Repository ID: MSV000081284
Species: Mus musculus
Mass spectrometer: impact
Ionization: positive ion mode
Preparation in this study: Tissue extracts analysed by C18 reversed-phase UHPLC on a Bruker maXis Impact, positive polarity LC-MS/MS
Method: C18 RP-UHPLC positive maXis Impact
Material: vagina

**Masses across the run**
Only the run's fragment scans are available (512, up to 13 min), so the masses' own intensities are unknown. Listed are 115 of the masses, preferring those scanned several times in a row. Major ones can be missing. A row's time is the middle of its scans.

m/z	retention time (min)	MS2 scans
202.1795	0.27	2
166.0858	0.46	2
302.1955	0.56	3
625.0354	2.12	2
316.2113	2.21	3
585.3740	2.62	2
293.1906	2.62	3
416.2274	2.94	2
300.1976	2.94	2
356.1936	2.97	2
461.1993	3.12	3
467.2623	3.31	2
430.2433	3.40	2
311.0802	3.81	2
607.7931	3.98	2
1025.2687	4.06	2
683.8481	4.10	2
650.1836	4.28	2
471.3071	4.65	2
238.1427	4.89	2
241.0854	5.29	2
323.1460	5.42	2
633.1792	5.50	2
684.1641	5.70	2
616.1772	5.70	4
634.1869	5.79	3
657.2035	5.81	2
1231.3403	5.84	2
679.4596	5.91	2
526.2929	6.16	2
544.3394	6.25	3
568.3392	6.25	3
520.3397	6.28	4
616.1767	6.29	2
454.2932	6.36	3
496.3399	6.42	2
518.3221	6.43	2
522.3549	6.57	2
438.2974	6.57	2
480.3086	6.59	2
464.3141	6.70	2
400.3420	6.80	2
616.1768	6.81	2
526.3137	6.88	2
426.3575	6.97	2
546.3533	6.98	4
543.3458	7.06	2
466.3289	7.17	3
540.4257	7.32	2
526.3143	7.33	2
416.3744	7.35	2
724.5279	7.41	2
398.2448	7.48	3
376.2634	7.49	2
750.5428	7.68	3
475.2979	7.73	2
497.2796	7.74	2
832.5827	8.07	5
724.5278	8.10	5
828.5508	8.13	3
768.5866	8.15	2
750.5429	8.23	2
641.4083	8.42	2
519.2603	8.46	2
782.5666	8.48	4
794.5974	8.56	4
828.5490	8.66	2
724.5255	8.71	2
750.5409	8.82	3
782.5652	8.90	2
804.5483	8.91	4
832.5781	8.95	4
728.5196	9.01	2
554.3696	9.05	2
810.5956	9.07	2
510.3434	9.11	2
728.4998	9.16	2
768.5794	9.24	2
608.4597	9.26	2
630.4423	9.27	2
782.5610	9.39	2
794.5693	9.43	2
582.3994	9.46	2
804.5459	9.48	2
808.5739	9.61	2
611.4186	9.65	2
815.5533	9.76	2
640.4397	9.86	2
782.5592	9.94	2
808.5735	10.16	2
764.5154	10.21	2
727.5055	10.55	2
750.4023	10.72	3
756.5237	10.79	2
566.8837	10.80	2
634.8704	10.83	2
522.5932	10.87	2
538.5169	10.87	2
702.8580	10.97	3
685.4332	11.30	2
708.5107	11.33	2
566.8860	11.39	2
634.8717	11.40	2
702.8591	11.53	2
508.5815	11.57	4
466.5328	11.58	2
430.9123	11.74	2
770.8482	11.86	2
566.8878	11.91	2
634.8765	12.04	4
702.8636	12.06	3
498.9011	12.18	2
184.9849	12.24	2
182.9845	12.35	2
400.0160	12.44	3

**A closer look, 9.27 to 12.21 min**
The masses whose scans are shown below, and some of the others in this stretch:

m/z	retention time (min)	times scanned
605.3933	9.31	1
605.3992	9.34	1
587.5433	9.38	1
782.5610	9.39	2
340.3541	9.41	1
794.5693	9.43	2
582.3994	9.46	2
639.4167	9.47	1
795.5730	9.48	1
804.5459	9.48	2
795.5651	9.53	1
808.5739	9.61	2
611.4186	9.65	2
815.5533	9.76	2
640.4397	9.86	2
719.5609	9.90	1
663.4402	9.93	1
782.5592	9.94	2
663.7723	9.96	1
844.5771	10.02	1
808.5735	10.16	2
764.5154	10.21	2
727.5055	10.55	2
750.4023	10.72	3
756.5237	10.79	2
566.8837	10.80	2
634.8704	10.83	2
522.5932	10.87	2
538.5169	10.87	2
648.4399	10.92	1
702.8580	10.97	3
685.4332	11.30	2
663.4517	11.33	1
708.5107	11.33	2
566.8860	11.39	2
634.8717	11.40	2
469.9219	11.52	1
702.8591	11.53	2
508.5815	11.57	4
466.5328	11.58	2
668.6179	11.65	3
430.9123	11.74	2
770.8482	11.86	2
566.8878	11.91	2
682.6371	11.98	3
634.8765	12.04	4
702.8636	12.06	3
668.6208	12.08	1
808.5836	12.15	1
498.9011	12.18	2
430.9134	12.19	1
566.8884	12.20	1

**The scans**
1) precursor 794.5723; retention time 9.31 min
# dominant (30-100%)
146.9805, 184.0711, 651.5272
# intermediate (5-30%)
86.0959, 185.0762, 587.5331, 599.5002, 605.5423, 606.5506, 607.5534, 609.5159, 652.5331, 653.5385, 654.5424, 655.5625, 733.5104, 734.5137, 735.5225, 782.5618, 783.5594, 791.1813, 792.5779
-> Ion formula probably C45H81NO8P+. This scan alone may not settle the call.

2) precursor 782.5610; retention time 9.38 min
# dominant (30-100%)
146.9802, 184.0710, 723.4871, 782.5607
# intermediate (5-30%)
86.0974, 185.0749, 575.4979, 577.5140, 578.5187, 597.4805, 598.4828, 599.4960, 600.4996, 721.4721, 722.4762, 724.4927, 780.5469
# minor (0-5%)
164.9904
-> Precursor loses C3H9N to 723.4871. By mass alone: 86.0974 C5H12N+. Formula: undetermined. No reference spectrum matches.

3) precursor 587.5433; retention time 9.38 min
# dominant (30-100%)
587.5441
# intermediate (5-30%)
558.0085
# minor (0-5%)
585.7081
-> Reads as inorganic or metal-containing ion. This scan alone may not settle the call. (p = 0.52)

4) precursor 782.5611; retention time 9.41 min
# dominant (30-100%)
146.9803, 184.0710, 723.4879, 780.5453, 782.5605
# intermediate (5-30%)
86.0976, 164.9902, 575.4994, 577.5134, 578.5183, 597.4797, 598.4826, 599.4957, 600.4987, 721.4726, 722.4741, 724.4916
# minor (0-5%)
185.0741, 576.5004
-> Precursor loses C3H9N to 723.4879. By mass alone: 86.0976 C5H12N+. Formula: undetermined. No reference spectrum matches.

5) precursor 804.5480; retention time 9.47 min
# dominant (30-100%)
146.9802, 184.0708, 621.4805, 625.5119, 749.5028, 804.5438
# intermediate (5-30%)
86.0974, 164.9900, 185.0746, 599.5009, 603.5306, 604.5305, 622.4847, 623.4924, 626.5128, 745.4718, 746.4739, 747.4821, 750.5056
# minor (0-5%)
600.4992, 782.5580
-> Precursor loses C3H9N to 745.4718. Ion formula probably C44H80NNaO8P+. (p = 0.51) Class: Glycerophospholipids.

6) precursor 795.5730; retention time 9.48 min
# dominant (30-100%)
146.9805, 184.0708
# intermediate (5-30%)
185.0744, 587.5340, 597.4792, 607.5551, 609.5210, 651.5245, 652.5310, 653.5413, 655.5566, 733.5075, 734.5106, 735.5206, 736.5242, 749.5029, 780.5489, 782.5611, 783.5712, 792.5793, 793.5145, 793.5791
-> Ion formula probably C45H81NO8P+. What was isolated is the M+1 isotope of that ion.

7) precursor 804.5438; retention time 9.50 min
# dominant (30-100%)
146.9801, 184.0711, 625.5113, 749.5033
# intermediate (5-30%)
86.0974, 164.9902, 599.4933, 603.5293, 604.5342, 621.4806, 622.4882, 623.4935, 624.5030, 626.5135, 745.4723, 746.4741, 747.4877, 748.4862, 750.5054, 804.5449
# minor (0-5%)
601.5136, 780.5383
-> Precursor loses C3H9N to 745.4723. Ion formula probably C44H80NNaO8P+. (p = 0.51) Class: Glycerophospholipids.

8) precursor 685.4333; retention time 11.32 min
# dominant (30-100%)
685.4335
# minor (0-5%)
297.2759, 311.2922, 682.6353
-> Ion formula C42H63NaO4P+; adduct and structure open. This ion alone may not settle the call.

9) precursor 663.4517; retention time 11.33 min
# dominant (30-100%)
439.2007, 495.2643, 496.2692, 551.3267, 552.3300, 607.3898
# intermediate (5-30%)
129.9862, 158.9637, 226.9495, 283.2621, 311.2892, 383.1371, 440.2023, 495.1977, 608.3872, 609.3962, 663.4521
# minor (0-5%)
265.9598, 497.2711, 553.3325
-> Neutral formula C42H63O4P ([M+H]+); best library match Tris(2,4-di-tert-butylphenyl)phosphate, SMILES O=P(Oc1ccc(C(C)(C)C)cc1C(C)(C)C)(Oc1ccc(C(C)(C)C)cc1C(C)(C)C)Oc1ccc(C(C)(C)C)cc1C(C)(C)C. (Organic acids and derivatives / Organic phosphoric acids and derivatives)

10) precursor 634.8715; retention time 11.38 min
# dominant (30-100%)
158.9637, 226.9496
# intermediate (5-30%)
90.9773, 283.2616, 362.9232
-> Reads as salt cluster ion. (p = 0.80)

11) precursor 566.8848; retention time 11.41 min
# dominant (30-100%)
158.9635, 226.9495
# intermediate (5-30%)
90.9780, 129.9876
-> Reads as salt cluster ion. (p = 0.80)

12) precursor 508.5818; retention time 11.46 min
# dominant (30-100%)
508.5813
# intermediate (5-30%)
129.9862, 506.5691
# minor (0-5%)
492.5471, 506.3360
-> Ion formula probably C35H74N+. This scan alone may not settle the call.

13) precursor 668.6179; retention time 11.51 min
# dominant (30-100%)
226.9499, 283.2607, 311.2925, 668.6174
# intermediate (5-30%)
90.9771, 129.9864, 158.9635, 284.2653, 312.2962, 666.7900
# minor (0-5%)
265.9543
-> Ion formula probably C41H82NO5+.

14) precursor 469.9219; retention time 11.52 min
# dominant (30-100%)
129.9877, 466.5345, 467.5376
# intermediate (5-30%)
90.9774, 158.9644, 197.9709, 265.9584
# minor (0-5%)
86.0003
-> Reads as inorganic or metal-containing ion. (p = 0.80)

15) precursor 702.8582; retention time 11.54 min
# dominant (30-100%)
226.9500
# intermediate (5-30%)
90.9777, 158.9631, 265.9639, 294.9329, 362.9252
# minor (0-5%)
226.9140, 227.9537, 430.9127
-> Reads as salt cluster ion. (p = 0.82)

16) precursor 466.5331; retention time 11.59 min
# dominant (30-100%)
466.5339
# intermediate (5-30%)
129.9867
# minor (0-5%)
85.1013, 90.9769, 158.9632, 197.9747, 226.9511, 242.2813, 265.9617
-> Reads as inorganic or metal-containing ion. (p = 0.80)

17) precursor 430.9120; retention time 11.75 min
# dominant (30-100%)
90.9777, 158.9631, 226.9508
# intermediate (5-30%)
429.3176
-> Reads as salt cluster ion. (p = 0.80)

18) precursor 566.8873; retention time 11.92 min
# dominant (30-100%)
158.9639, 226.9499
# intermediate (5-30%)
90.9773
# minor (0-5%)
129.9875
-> Reads as salt cluster ion. (p = 0.80)

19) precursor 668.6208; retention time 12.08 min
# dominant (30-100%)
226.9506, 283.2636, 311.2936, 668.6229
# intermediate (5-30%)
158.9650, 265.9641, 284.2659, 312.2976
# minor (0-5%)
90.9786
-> Ion formula probably C41H82NO5+.

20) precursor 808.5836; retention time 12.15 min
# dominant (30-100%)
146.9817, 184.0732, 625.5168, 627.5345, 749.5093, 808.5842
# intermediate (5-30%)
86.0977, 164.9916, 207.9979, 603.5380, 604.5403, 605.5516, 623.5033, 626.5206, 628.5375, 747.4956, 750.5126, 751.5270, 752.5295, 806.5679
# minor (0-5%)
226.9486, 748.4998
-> Precursor loses C3H9N to 749.5093. Ion formula probably C46H83NO8P+. This scan alone may not settle the call. (p = 0.80)

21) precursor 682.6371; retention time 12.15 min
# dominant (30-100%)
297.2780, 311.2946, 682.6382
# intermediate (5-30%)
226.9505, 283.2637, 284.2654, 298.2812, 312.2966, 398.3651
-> Ion formula probably C42H84NO5+. (p = 0.64)

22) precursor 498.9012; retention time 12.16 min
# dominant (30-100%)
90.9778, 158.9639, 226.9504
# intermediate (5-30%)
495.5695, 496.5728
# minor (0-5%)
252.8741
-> Reads as salt cluster ion. (p = 0.96)

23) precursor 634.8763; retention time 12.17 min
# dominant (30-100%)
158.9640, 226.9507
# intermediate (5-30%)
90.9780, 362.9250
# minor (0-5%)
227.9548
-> Reads as salt cluster ion. (p = 0.80)

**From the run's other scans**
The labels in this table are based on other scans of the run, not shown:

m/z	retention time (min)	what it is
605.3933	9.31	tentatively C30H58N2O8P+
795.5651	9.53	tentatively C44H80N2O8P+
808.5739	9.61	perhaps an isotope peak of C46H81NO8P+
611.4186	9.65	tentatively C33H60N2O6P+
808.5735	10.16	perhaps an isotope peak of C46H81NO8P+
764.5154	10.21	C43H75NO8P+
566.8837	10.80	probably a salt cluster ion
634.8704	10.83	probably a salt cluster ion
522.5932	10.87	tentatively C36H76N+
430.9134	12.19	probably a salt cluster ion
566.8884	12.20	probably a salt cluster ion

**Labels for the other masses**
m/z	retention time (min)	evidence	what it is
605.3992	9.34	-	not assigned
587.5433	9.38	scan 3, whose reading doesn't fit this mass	not assigned
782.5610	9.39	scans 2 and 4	not assigned
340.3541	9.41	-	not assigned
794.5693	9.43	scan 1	tentatively C45H81NO8P+
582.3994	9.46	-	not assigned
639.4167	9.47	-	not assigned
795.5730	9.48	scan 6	perhaps an isotope peak of C45H81NO8P+
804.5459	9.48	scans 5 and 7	tentatively C44H80NNaO8P+
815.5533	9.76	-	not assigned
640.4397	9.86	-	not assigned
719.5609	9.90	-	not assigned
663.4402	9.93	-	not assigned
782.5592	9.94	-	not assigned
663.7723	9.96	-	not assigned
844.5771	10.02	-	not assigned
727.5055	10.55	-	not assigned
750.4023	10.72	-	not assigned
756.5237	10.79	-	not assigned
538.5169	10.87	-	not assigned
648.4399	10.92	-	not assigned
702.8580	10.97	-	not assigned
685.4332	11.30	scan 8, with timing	probably [M+Na]+ of the molecule that gives 663.4517 (putatively Tris(2,4-di-tert-butylphenyl)phosphate), usually a lab contaminant
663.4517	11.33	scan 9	putatively Tris(2,4-di-tert-butylphenyl)phosphate, C42H63O4P [M+H]+, usually a lab contaminant
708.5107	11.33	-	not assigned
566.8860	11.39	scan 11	probably a salt cluster ion
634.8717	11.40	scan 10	probably a salt cluster ion
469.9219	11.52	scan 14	probably an inorganic or metal-containing ion
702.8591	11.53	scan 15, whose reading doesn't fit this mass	not assigned
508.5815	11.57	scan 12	tentatively C35H74N+
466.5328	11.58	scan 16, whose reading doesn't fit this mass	not assigned
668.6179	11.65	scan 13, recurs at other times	tentatively C41H82NO5+ (perhaps background, or a peak's tail)
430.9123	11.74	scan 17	probably a salt cluster ion
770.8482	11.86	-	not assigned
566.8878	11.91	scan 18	probably a salt cluster ion
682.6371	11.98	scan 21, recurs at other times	tentatively C42H84NO5+ (perhaps background, or a peak's tail)
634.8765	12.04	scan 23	probably a salt cluster ion
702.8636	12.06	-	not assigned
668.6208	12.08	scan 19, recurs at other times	tentatively C41H82NO5+ (perhaps background, or a peak's tail)
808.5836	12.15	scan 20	tentatively C46H83NO8P+
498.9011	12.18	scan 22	probably a salt cluster ion

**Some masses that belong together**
- At 11.33 min, 2 masses probably come from one molecule, putatively Tris(2,4-di-tert-butylphenyl)phosphate (C42H63O4P), usually a lab contaminant: 663.4517 [M+H]+ and 685.4332 [M+Na]+.